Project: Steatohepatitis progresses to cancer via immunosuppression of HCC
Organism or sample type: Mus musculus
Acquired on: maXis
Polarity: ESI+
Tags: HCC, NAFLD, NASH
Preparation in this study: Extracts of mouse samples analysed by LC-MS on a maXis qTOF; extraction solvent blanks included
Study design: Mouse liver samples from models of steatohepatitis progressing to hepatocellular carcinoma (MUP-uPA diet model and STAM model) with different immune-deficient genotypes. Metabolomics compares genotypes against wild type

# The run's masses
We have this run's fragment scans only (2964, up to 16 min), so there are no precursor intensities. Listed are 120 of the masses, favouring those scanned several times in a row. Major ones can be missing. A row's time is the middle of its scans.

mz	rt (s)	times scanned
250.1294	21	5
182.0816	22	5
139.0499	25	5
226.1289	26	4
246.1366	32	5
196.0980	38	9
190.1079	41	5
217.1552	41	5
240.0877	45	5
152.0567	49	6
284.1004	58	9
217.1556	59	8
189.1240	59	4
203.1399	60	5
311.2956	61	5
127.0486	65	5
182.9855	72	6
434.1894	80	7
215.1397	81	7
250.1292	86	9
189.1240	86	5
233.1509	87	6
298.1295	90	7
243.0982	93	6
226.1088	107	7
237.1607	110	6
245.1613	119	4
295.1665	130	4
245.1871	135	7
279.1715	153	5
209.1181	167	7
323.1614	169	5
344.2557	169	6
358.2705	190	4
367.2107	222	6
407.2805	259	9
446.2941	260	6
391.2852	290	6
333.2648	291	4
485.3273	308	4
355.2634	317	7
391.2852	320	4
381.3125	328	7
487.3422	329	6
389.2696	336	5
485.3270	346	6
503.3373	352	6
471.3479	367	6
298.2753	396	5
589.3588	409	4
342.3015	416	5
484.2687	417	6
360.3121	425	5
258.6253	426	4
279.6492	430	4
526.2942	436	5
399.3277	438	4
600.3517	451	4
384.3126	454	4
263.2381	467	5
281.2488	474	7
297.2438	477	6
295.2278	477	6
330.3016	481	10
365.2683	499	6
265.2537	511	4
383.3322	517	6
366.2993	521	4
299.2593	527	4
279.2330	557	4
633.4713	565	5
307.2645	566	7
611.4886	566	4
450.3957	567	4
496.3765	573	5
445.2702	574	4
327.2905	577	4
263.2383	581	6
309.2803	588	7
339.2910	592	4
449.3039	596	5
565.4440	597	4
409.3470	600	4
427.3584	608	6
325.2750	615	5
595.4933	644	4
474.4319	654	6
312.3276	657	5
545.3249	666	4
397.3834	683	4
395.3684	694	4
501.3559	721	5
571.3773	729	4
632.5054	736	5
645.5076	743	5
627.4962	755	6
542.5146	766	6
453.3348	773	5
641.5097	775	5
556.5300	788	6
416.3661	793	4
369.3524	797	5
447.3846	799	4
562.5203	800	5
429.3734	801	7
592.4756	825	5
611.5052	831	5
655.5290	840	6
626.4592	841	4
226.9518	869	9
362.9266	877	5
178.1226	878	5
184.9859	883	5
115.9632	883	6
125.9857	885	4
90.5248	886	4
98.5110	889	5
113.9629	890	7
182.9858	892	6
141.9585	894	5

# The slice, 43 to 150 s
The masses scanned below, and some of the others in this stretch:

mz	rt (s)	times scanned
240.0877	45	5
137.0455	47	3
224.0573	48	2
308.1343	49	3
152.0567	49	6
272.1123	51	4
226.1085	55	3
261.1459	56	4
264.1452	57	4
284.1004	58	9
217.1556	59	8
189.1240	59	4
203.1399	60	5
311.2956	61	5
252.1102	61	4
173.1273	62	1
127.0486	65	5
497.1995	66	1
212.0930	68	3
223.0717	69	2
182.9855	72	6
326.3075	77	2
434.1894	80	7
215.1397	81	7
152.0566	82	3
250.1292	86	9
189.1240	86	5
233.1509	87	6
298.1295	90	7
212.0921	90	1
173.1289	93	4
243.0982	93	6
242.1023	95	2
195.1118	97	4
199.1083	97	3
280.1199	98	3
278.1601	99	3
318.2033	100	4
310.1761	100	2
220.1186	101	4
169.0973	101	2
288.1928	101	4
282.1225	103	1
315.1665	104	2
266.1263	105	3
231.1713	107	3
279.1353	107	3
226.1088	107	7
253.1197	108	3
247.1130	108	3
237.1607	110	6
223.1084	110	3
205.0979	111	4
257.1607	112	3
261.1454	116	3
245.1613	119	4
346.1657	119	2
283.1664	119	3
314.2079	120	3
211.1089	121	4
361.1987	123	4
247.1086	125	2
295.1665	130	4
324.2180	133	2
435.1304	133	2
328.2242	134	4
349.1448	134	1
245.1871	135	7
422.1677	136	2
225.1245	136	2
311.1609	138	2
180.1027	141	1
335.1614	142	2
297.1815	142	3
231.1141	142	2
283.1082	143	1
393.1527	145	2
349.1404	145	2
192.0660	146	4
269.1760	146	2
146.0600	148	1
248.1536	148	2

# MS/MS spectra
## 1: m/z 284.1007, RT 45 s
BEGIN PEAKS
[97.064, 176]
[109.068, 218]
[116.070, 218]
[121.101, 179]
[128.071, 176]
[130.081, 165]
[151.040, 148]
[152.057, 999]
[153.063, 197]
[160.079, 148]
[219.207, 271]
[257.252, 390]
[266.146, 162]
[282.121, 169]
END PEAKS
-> Ion formula C10H14N5O5+; adduct and structure open. A better scan would help confirm this.

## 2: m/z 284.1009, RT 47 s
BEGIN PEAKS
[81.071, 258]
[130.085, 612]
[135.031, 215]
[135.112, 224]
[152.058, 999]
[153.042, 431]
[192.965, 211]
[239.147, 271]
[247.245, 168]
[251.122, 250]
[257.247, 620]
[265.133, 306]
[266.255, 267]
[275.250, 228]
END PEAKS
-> Ion formula C10H14N5O5+; adduct and structure open. A better scan would help confirm this.

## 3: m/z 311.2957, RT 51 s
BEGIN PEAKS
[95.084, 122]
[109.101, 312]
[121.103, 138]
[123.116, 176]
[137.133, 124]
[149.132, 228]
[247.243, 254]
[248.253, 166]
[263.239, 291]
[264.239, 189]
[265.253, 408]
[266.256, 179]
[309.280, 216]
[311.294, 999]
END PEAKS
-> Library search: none. No formula scored well. Losses from the precursor: C2H6O to 265.253. By mass alone: 109.101 C8H13+.

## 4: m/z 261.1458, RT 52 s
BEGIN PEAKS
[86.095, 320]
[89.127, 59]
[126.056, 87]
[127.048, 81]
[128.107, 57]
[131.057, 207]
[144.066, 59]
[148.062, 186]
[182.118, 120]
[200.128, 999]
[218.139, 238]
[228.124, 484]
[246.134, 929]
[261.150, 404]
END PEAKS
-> Ion C11H21N2O5+, likely [M+H]+ of C11H20N2O5; structure open.

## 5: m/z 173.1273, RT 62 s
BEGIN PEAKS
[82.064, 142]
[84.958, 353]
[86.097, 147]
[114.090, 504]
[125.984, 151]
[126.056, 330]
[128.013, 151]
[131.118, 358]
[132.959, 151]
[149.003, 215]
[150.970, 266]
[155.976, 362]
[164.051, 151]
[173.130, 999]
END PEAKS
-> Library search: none. No formula scored well. Losses from the precursor: C3H9NO2 to 82.064. By mass alone: 86.097 C5H12N+. Commonly read as 86.097 (leucine or isoleucine immonium), though other structures fit.

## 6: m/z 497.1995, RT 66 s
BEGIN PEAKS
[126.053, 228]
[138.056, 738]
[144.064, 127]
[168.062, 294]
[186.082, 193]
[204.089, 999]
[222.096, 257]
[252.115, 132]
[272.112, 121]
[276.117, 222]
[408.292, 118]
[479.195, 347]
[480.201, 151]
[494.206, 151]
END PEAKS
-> Tentatively (NAG)(NAM)-None, CC(=O)NC1C(OC2C(CO)OC(O)C(NC(C)=O)C2OC(C)C(=O)O)OC(CO)C(O)C1O or a related isomer (C19H32N2O13, [M+H]+). Class: Organooxygen compounds.
Annotated peaks:
  m/z 138.056 C7H8NO2+
  m/z 204.089 C11H12N2O2+•
  m/z 222.096 C8H16NO6+
  m/z 252.115 C17H16O2+•
  m/z 272.112 C12H18NO6+
Structure candidates for C19H32N2O13 [M+H]+, most likely first:
  0.31 (NAG)(NAM)-None, CC(=O)NC1C(OC2C(CO)OC(O)C(NC(C)=O)C2OC(C)C(=O)O)OC(CO)C(O)C1O
  0.24 beta-MurNAc-(1->4)-GlcpNAc, CC(=O)NC1C(O)OC(CO)C(OC2OC(CO)C(O)C(OC(C)C(=O)O)C2NC(C)=O)C1O
  0.04 CC(=O)NC1C(OC(=O)C(C)OC2C(O)C(CO)OC(O)C2NC(C)=O)OC(CO)C(O)C1O
  0.04 CC(=O)NC1C(OC2C(O)C(CO)OC(OC(C=O)CO)C2NC(C)=O)OC(CO)C(O)C1O
  0.37 other

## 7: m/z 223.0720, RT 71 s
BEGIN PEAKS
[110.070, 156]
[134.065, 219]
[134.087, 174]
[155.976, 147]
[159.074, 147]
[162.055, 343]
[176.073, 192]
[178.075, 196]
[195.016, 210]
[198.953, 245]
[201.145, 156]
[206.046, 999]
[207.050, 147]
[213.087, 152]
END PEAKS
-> Tentative composition C10H11N2O4+. Some main peaks are unassigned, so the spectrum may be mixed.

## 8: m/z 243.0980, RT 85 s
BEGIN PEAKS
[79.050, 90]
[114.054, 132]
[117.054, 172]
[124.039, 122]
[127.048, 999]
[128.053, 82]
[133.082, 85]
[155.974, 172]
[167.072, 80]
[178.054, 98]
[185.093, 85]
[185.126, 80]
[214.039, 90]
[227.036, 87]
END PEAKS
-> Ion formula C10H15N2O5+; adduct and structure open.

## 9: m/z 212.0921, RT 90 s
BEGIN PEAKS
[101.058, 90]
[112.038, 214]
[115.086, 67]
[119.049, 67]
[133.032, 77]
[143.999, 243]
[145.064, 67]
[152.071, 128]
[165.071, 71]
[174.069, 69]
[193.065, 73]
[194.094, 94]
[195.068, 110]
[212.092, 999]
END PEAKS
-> Tentative composition C10H14NO4+. A better scan would help confirm this.

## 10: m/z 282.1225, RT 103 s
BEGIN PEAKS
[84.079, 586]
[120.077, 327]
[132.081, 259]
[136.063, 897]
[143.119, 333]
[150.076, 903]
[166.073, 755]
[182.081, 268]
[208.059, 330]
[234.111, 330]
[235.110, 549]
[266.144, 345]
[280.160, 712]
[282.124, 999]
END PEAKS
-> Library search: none. No formula scored well. Losses from the precursor: C6H10O4 to 136.063. By mass alone: 132.081 C9H10N+.

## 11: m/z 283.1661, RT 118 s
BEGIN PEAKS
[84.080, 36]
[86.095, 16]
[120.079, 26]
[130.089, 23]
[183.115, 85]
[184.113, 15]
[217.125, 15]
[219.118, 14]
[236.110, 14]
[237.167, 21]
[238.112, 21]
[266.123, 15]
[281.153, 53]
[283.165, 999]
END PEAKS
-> Tentative composition C14H23N2O4+. Another ion of the same compound would help confirm this.

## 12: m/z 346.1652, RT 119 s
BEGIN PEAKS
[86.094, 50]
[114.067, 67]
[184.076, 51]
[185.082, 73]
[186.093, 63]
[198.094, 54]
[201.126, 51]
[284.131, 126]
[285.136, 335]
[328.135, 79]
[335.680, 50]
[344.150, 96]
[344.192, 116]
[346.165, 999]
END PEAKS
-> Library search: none. No formula scored well.

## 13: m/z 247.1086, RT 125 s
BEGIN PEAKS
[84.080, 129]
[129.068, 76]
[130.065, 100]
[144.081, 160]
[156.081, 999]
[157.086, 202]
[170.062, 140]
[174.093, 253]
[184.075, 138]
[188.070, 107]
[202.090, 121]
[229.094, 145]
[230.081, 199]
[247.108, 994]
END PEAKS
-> Ion C13H15N2O3+, likely [M+H]+ of C13H14N2O3; structure open.
Annotated peaks:
  m/z 84.080 C5H10N+ (C8H5NO3 lost)
  m/z 130.065 C9H8N+ (C4H7NO3 lost)
  m/z 144.081 C10H10N+ (C3H5NO3 lost)
  m/z 156.081 C11H10N+ (C2H5NO3 lost)
  m/z 184.075 C12H10NO+ (CH5NO2 lost)
  m/z 188.070 C11H10NO2+ (C2H5NO lost)
  m/z 230.081 C13H12NO3+ (NH3 lost)
  m/z 247.108 precursor
Structure candidates for C13H14N2O3 [M+H]+, most likely first:
  0.43 O=C(O)C1Cc2c([nH]c3ccccc23)C(CO)N1
  0.04 2-amino-5-(1H-indol-3-yl)-4-oxopentanoic acid, NC(CC(=O)Cc1c[nH]c2ccccc12)C(=O)O
  0.53 other

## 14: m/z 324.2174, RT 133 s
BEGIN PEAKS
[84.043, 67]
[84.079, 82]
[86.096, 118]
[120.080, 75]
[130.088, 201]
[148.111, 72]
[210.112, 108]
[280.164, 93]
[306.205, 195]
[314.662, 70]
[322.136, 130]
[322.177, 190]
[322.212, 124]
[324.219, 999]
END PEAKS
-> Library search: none. No formula scored well. By mass alone: 120.080 C8H10N+, 86.096 C5H12N+. Commonly read as 120.080 (phenylalanine immonium), 86.096 (leucine or isoleucine immonium), though other structures fit.

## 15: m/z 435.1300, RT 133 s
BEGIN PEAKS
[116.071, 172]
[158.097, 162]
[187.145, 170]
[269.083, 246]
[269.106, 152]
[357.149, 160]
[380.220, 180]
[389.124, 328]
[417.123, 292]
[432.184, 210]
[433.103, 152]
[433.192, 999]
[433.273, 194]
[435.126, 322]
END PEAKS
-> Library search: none. No formula scored well. Losses from the precursor: CH2O2 to 389.124. By mass alone: 158.097 C11H12N+, 116.071 C5H10NO2+.

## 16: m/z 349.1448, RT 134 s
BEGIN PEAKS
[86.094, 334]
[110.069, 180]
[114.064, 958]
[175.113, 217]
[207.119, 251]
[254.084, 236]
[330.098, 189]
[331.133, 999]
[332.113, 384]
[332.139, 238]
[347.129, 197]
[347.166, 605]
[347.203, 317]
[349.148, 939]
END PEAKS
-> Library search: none. No formula scored well. Losses from the precursor: H2O to 331.133.

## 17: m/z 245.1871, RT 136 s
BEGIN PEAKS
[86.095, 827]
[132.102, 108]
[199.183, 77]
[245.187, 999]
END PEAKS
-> Ion formula C12H25N2O3+; adduct and structure open. A better scan would help confirm this.

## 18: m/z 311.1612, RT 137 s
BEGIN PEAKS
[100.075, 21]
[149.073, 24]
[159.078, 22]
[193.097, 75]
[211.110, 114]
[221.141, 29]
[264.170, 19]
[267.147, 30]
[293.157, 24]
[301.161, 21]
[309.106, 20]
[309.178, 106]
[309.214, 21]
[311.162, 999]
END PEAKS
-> Tentative composition C15H23N2O5+. This spectrum alone may not be enough to confirm it.

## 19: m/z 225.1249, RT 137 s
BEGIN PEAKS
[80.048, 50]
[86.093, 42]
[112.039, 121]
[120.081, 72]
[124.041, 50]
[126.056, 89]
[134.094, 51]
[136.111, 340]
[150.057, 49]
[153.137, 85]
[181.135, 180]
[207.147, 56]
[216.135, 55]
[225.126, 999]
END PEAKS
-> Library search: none. No formula scored well. Losses from the precursor: CO2 to 181.135. By mass alone: 120.081 C8H10N+, 112.039 C5H6NO2+. Commonly read as 120.081 (phenylalanine immonium), though other structures fit.

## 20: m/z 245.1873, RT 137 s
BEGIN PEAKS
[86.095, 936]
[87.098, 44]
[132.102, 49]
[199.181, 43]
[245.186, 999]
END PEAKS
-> Ion formula C12H25N2O3+; adduct and structure open. A better scan would help confirm this.

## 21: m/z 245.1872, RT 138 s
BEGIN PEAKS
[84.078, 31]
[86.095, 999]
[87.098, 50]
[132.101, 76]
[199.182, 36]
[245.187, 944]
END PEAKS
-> Ion formula C12H25N2O3+; adduct and structure open. A better scan would help confirm this.

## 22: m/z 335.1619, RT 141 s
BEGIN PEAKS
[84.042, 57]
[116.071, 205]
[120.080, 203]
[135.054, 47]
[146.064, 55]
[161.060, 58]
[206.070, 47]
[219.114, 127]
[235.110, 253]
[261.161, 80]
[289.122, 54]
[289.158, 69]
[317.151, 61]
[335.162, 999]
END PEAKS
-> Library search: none. No formula scored well. Losses from the precursor: H2O to 317.151, C2H2O3 to 261.161. By mass alone: 116.071 C5H10NO2+.

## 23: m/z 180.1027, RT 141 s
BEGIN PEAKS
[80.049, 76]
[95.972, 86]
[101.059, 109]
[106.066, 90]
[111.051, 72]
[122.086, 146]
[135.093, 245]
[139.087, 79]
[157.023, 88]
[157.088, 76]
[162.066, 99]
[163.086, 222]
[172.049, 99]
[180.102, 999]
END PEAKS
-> Tentative composition C10H14NO2+. Possibly formed in the source.

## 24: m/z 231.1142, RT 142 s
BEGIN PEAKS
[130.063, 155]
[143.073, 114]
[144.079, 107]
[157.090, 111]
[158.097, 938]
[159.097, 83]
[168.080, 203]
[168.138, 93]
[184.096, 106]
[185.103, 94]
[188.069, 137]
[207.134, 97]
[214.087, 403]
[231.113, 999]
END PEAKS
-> [M+H]+ of C13H14N2O2; best candidate, uncertain: Tetrahydroharman-3-carboxylic acid, CC1NC(C(=O)O)Cc2c1[nH]c1ccccc21. Class: Harmala alkaloids. A better scan would help confirm this.
Annotated peaks:
  m/z 143.073 C10H9N+•
  m/z 158.097 C11H12N+ (C2H3NO2 lost)
  m/z 168.080 C12H10N+ (CH5NO2 lost)
  m/z 214.087 C13H12NO2+ (NH3 lost)
  m/z 231.113 precursor
Structure candidates for C13H14N2O2 [M+H]+, most likely first:
  0.70 Tetrahydroharman-3-carboxylic acid, CC1NC(C(=O)O)Cc2c1[nH]c1ccccc21
  0.30 other

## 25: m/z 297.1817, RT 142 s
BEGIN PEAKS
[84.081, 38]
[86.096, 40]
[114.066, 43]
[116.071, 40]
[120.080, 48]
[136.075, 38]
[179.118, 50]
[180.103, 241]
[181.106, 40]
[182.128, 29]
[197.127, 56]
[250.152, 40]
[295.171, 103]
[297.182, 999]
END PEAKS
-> Tentative composition C15H25N2O4+.

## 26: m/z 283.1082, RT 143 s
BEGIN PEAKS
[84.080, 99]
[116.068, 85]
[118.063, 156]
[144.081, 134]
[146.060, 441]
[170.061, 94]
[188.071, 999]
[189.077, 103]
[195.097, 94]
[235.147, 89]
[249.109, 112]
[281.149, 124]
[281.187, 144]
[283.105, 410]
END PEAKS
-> Ion C16H15N2O3+, likely [M+H]+ of C16H14N2O3; structure open.
Annotated peaks:
  m/z 144.081 C10H10N+ (C6H5NO3 lost)
  m/z 146.060 C9H8NO+ (C7H7NO2 lost)
  m/z 188.071 C11H10NO2+ (C5H5NO lost)
  m/z 283.105 precursor

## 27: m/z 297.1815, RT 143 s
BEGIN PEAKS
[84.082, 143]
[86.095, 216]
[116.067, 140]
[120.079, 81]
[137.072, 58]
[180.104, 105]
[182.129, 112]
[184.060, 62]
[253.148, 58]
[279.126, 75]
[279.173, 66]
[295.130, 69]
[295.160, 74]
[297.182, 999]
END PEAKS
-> Tentative composition C15H25N2O4+. Another ion of the same compound would help confirm this.

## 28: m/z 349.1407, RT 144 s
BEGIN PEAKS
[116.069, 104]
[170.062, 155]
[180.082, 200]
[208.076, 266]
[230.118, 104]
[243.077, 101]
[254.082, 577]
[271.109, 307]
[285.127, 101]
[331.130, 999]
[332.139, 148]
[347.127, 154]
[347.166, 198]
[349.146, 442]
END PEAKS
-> Tentative composition C17H21N2O6+. A better scan would help confirm this.
Annotated peaks:
  m/z 208.076 C14H10NO+
  m/z 230.118 C14H16NO2+ (C3H5NO4 lost)
  m/z 243.077 C13H11N2O3+ (C4H10O3 lost)
  m/z 254.082 C15H12NO3+
  m/z 271.109 C15H15N2O3+ (C2H6O3 lost)
  m/z 331.130 C17H19N2O5+ (H2O lost)

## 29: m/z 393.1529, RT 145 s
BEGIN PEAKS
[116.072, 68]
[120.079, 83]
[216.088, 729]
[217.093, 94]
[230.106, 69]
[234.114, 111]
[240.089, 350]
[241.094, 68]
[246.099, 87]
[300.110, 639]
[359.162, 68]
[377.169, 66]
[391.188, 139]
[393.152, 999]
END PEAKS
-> [M+H]+ of C16H20N6O6; best candidate, uncertain: COC(=O)NC(C(=O)OC)C(O)Cc1c(C)nc2n(C)c3nc[nH]c3c(=O)n12.
Annotated peaks:
  m/z 216.088 C10H10N5O+ (C6H11NO5 lost)
  m/z 246.099 C11H12N5O2+ (C5H9NO4 lost)
  m/z 300.110 C14H14N5O3+ (C2H7NO3 lost)
  m/z 393.152 precursor
Structure candidates for C16H20N6O6 [M+H]+, most likely first:
  0.62 COC(=O)NC(C(=O)OC)C(O)Cc1c(C)nc2n(C)c3nc[nH]c3c(=O)n12
  0.03 COC(=O)NC(CC(O)c1c(C)nc2n(C)c3nc[nH]c3c(=O)n12)C(=O)OC (in silico)
  0.35 other

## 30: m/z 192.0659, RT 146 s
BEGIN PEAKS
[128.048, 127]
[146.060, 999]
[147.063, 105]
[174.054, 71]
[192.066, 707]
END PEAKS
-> Ion C10H10NO3+, likely [M+H]+ of C10H9NO3; structure open.
Annotated peaks:
  m/z 146.060 C9H8NO+ (CH2O2 lost)
  m/z 174.054 C10H8NO2+ (H2O lost)
  m/z 192.066 precursor
Structure candidates for C10H9NO3 [M+H]+, most likely first:
  0.22 (2-oxo-2,3-dihydro-1H-indol-3-yl)acetic acid, O=C(O)CC1C(O)=Nc2ccccc21
  0.06 3-oxo-2,4-dihydro-1H-quinoline-2-carboxylic acid, O=C(O)C1Nc2ccccc2CC1=O
  0.03 2-oxo-1,2,3,4-tetrahydroquinoline-4-carboxylic acid, O=C(O)C1CC(O)=Nc2ccccc21
  0.03 5-hydroxyindole-3-acetic acid, O=C(O)Cc1c[nH]c2ccc(O)cc12
  0.66 other

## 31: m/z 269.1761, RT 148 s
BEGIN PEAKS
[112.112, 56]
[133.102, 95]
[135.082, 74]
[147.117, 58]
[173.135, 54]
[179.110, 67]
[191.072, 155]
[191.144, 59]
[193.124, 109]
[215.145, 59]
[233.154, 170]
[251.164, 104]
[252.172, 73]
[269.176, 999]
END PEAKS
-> Ion formula C15H25O4+; adduct and structure open. A better scan would help confirm this.

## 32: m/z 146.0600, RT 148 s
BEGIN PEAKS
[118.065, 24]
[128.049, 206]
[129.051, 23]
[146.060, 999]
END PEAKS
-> Ion formula C9H8NO+; adduct and structure open.
Annotated peaks:
  m/z 118.065 C8H8N+ (CO lost)
  m/z 128.049 C9H6N+ (H2O lost)
  m/z 146.060 precursor

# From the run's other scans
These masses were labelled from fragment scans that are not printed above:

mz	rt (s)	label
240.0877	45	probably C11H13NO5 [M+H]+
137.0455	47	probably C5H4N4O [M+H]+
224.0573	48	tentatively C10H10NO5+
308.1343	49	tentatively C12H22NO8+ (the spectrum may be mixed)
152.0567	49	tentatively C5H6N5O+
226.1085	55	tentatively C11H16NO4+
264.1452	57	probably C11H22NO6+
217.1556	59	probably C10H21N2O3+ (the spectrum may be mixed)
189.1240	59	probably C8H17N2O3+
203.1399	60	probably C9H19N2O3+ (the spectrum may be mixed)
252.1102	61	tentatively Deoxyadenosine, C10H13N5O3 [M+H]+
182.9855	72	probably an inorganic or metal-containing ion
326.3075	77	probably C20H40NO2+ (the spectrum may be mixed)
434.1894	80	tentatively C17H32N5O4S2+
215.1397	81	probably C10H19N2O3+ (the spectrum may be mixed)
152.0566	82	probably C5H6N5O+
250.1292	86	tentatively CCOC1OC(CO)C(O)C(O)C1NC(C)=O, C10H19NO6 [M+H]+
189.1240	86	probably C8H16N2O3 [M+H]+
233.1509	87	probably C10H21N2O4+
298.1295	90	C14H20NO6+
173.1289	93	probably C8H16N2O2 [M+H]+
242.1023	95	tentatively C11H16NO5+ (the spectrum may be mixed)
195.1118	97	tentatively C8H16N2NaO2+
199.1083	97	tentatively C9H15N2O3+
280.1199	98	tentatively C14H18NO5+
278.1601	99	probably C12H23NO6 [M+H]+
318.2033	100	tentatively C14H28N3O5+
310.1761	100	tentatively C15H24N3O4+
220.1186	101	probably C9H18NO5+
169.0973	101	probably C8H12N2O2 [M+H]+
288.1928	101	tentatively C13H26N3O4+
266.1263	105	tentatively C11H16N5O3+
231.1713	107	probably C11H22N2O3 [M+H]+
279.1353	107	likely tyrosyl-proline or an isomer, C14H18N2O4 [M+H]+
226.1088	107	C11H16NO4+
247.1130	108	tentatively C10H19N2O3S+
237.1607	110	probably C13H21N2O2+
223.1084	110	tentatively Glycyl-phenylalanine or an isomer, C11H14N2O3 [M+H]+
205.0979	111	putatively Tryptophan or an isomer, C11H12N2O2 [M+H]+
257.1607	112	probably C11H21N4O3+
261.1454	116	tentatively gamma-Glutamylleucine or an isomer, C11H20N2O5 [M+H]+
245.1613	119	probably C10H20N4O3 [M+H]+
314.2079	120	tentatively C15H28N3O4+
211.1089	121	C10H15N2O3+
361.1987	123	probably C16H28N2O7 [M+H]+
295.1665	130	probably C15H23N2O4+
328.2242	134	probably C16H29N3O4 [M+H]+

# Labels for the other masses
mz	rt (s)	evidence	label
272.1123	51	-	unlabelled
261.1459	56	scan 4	probably C11H20N2O5 [M+H]+
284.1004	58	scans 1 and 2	probably C10H14N5O5+
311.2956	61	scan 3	unlabelled
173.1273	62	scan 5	unlabelled
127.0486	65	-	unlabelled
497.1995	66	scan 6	tentatively (NAG)(NAM)-None or an isomer, C19H32N2O13 [M+H]+
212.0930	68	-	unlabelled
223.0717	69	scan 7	tentatively C10H11N2O4+ (the spectrum may be mixed)
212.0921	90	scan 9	tentatively C10H14NO4+
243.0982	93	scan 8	probably C10H15N2O5+
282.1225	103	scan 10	unlabelled
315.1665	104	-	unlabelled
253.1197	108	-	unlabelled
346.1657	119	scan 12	unlabelled
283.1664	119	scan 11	tentatively C14H23N2O4+
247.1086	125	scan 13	probably C13H14N2O3 [M+H]+
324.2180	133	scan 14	unlabelled
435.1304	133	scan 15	unlabelled
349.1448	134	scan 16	unlabelled
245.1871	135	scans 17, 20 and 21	probably C12H25N2O3+
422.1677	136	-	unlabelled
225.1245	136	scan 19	unlabelled
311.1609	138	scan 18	tentatively C15H23N2O5+
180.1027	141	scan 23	tentatively C10H14NO2+
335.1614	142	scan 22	unlabelled
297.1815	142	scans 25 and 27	tentatively C15H25N2O4+
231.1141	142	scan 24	tentatively Tetrahydroharman-3-carboxylic acid, C13H14N2O2 [M+H]+
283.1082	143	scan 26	probably C16H14N2O3 [M+H]+
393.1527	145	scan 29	tentatively COC(=O)NC(C(=O)OC)C(O)Cc1c(C)nc2n(C)c3nc[nH]c3c(=O)n12, C16H20N6O6 [M+H]+
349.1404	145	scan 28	tentatively C17H21N2O6+
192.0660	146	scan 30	probably C10H9NO3 [M+H]+
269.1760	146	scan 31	probably C15H25O4+
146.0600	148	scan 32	C9H8NO+
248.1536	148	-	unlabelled